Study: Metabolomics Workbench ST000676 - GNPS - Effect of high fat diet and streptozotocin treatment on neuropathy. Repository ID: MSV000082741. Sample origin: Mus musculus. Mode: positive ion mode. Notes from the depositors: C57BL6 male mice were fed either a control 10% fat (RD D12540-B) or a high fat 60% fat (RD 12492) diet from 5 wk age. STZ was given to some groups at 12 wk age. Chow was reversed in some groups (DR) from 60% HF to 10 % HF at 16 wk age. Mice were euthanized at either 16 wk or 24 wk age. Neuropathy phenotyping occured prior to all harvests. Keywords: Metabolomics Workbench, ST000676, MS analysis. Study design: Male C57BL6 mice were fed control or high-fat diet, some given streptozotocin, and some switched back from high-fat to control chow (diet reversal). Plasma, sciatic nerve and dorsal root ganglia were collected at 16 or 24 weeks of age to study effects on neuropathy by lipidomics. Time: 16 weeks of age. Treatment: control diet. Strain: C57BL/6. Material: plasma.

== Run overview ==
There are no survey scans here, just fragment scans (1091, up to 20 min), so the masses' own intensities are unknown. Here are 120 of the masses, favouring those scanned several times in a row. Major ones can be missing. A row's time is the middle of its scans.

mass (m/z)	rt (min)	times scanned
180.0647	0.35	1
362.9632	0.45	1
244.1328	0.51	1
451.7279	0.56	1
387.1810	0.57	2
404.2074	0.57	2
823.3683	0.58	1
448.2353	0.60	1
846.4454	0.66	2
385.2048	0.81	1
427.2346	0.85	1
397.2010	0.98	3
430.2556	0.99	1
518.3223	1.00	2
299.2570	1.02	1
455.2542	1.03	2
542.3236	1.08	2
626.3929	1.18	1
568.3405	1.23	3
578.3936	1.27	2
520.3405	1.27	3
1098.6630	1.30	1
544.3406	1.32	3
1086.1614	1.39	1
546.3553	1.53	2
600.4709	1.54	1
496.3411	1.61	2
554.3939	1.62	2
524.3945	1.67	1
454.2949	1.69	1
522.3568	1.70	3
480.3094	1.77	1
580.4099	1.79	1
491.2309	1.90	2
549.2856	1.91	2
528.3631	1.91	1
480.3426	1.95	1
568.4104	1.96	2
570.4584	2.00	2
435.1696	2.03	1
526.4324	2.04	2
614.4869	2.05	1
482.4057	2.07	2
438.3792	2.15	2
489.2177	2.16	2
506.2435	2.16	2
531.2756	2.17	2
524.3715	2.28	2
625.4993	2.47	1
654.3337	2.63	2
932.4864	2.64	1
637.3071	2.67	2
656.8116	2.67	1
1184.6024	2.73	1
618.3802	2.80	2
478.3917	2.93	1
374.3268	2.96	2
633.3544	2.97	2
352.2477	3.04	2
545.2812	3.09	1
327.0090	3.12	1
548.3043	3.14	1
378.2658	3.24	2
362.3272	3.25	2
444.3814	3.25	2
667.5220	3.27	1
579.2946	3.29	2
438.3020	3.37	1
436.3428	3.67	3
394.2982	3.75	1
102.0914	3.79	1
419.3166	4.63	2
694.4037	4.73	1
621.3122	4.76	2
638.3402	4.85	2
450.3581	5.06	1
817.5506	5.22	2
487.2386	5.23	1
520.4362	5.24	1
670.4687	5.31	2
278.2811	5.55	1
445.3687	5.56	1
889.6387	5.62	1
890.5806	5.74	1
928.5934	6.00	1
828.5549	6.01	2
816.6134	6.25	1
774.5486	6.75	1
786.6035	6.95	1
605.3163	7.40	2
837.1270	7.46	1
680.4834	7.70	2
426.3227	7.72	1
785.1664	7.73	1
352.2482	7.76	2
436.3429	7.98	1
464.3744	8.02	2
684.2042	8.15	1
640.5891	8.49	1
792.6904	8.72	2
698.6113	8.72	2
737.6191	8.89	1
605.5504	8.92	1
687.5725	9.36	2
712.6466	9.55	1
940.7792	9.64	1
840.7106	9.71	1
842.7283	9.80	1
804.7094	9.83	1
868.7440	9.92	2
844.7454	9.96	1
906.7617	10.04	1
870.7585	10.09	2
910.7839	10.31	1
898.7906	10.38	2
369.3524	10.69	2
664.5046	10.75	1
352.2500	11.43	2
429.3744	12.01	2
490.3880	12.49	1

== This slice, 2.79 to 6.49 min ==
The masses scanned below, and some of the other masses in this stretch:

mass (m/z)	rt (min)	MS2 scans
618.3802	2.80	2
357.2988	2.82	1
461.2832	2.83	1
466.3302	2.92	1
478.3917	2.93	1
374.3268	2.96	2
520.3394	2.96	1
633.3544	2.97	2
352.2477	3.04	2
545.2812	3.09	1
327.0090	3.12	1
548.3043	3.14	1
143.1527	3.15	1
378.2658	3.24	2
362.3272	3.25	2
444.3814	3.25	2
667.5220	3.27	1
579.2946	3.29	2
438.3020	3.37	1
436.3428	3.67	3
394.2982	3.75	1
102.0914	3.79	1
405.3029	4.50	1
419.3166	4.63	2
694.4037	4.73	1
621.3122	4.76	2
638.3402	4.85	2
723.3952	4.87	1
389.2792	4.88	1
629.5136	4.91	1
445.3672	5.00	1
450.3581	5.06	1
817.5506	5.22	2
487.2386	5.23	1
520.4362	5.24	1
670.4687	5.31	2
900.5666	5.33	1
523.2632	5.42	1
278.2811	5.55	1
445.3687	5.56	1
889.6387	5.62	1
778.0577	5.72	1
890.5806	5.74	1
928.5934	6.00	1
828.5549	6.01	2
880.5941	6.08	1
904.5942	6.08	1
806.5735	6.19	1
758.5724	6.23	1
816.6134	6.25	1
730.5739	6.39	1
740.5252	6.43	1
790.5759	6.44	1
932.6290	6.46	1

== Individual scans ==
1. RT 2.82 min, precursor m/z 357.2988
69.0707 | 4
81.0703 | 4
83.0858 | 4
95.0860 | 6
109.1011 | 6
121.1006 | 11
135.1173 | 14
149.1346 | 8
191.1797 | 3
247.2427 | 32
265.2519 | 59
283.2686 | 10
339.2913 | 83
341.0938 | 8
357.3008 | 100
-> C21H40O4, seen as [M+H]+: MG 18:1. The chain is known only by its carbons and double bonds.
Peaks: 69.0707: C5H9+; 81.0703: C6H9+; 83.0858: C6H11+; 95.0860: C7H11+; 109.1011: C8H13+; 121.1006: C9H13+; 135.1173: C10H15+; 191.1797: C14H23+; 247.2427: C18H31+; 265.2519: C18H33O+; 357.3008: C21H41O4+ (precursor)

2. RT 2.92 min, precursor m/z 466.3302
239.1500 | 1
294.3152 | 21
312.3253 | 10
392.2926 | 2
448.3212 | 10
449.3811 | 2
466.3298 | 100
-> Likely formula C23H48NO6P ([M+H]+, ion C23H49NO6P+). Estimated probability 0.98.
Peaks: 294.3152: C20H40N+; 312.3253: C20H42NO+; 392.2926: C20H43NO4P+; 466.3298: C23H49NO6P+ (precursor)

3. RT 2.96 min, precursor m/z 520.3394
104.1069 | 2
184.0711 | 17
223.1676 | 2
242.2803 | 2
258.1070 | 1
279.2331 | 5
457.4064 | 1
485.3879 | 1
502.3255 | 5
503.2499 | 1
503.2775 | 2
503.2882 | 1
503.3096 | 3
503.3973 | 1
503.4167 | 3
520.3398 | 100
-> lysophosphatidylcholine; LPC 18:2; C26H50NO7P; [M+H]+. The chain is known only by its carbons and double bonds.
Peaks: 104.1069: C5H14NO+; 223.1676: C14H23O2+; 502.3255: C26H49NO6P+; 503.3096: C26H48O7P+; 520.3398: C26H51NO7P+ (precursor)

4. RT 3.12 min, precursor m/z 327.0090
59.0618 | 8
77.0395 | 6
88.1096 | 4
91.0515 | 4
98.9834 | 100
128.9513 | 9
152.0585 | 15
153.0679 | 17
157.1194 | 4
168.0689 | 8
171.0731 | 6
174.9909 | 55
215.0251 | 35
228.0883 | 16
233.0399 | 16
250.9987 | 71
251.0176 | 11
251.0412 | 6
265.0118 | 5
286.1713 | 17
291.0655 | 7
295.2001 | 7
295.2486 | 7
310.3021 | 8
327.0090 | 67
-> Likely formula C9H18Cl3O4P ([M+H]+, ion C9H19Cl3O4P+). Estimated probability 0.84.
Structure candidates for C9H18Cl3O4P [M+H]+, most likely first: 0.28 Tris(1-chloro-2-propyl)phosphate, CC(CCl)OP(=O)(OC(C)CCl)OC(C)CCl; 0.03 Tris(3-chloropropyl) phosphate, O=P(OCCCCl)(OCCCCl)OCCCCl; 0.69 not listed
Peaks: 77.0395: C6H5+; 327.0090: C9H19Cl3O4P+ (precursor)

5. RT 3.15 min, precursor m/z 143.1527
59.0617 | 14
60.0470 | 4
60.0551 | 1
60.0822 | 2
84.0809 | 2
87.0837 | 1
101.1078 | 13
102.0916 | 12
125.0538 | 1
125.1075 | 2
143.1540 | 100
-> Low-mass fragments fit 84.0809 C5H10N+. Possible markers: 84.0809 (lysine or pipecolate immonium). No confident formula. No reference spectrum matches.

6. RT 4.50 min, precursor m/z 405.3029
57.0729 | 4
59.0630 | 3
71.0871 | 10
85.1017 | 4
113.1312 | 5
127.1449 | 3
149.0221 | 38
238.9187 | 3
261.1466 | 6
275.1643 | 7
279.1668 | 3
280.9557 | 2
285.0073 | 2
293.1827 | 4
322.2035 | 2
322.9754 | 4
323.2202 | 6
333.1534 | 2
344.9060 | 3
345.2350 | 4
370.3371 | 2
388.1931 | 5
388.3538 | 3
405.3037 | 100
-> Low-mass fragments fit 113.1312 C8H17+, 85.1017 C6H13+. Formula candidates: C25H41O4+, score 0.36. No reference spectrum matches.

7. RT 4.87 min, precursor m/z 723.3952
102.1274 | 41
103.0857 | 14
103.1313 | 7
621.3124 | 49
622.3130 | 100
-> Low-mass fragments fit 103.0857 C4H11N2O+, 102.1274 C6H16N+. No confident formula. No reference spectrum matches.

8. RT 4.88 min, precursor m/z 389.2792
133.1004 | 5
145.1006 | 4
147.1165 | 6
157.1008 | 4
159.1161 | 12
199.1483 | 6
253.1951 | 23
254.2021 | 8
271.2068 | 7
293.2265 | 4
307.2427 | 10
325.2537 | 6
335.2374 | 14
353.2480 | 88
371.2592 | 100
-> Low-mass fragments fit 159.1161 C12H15+, 147.1165 C11H15+, 133.1004 C10H13+. No confident formula. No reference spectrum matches.

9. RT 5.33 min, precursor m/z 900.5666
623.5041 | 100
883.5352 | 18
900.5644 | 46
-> The ion is C47H83NO13P+. Estimated probability 0.98.
Peaks: 883.5352: C47H80O13P+; 900.5644: C47H83NO13P+ (precursor)

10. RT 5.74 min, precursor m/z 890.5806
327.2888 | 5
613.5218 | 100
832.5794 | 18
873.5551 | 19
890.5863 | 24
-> The ion is C46H85NO13P+. Estimated probability 0.99.
Peaks: 327.2888: C20H39O3+

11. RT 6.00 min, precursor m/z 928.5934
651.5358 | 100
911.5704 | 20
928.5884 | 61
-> A weak lead: PI 40:6, C49H83O13P, [M+NH4]+. Estimated probability 0.58.

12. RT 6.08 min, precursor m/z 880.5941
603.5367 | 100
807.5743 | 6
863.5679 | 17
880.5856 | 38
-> The ion is C45H87NO13P+. Estimated probability 1.00.
Peaks: 863.5679: C45H84O13P+; 880.5856: C45H87NO13P+ (precursor)

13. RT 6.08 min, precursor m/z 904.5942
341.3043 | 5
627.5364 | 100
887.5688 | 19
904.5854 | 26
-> The ion is C47H87NO13P+. Estimated probability 0.99.
Peaks: 341.3043: C21H41O3+; 904.5854: C47H87NO13P+ (precursor)

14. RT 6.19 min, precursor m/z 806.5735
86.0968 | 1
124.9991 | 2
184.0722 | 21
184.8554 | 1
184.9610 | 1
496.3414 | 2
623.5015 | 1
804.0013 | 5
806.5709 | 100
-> PC 38:6, C46H80NO8P, [M+H]+; phosphatidylcholine by its class-specific fragments. Only the total of carbons and double bonds is known.
Peaks: 86.0968: C5H12N+; 124.9991: C2H6O4P+; 184.0722: C5H15NO4P+; 806.5709: C46H81NO8P+ (precursor)

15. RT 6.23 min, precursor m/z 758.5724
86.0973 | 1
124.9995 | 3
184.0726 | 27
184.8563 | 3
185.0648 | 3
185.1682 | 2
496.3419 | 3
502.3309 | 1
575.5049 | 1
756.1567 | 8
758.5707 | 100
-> Lipid: PC 34:2 (C42H80NO8P, [M+H]+). Only the total of carbons and double bonds is known.
Peaks: 86.0973: C5H12N+; 124.9995: C2H6O4P+; 184.0726: C5H15NO4P+; 502.3309: C26H49NO6P+; 758.5707: C42H81NO8P+ (precursor)

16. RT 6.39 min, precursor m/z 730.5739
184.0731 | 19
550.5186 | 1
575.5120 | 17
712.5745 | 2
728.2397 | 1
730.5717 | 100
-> Tentative composition C41H81NO7P+. Estimated probability 0.75.
Peaks: 184.0731: C5H15NO4P+; 550.5186: C35H68NO3+; 575.5120: C34H72O4P+; 730.5717: C41H81NO7P+ (precursor)

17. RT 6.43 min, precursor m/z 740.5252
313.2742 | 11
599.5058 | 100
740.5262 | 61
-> The ion is C41H75NO8P+. Estimated probability 1.00. Class: Glycerophospholipids.
Peaks: 313.2742: C19H37O3+; 599.5058: C39H67O4+; 740.5262: C41H75NO8P+ (precursor)

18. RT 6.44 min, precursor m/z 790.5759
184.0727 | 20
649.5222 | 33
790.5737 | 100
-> Tentative composition C46H81NO7P+.

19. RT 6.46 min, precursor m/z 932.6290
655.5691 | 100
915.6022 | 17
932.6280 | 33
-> Tentative composition C49H91NO13P+. Estimated probability 0.82.

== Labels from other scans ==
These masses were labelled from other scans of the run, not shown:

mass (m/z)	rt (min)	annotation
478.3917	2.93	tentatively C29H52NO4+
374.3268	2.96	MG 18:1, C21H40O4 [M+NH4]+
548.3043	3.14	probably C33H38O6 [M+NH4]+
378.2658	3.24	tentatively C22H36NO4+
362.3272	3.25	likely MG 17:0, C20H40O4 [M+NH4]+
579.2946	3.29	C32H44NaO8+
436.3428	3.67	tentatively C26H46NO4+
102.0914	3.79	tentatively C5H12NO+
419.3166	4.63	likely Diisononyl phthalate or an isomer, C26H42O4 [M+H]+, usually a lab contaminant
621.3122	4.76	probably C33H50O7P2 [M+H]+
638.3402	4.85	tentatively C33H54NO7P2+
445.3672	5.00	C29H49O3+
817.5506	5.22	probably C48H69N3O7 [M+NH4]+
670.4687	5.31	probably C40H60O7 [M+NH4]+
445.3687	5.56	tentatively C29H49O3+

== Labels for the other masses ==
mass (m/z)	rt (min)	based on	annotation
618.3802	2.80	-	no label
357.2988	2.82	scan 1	putatively MG 18:1, C21H40O4 [M+H]+
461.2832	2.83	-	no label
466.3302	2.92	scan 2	probably C23H48NO6P [M+H]+
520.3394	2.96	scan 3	LPC 18:2, C26H50NO7P [M+H]+
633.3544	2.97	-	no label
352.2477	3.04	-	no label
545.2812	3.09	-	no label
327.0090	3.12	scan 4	probably C9H18Cl3O4P [M+H]+
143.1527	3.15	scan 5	no label
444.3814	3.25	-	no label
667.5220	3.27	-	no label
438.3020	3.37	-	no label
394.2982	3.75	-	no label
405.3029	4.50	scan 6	no label
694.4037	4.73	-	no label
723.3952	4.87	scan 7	no label
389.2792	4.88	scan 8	no label
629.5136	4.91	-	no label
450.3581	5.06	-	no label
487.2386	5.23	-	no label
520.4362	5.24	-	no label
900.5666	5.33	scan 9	C47H83NO13P+
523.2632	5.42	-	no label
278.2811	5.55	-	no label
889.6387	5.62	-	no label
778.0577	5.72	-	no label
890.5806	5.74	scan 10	C46H85NO13P+
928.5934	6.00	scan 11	tentatively PI 40:6, C49H83O13P [M+NH4]+
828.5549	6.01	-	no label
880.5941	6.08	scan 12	C45H87NO13P+
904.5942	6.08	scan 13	C47H87NO13P+
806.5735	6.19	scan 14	PC 38:6, C46H80NO8P [M+H]+
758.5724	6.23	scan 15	PC 34:2, C42H80NO8P [M+H]+
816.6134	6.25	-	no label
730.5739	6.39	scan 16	tentatively C41H81NO7P+
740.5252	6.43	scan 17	C41H75NO8P+
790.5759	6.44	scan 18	tentatively C46H81NO7P+
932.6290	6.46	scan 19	tentatively C49H91NO13P+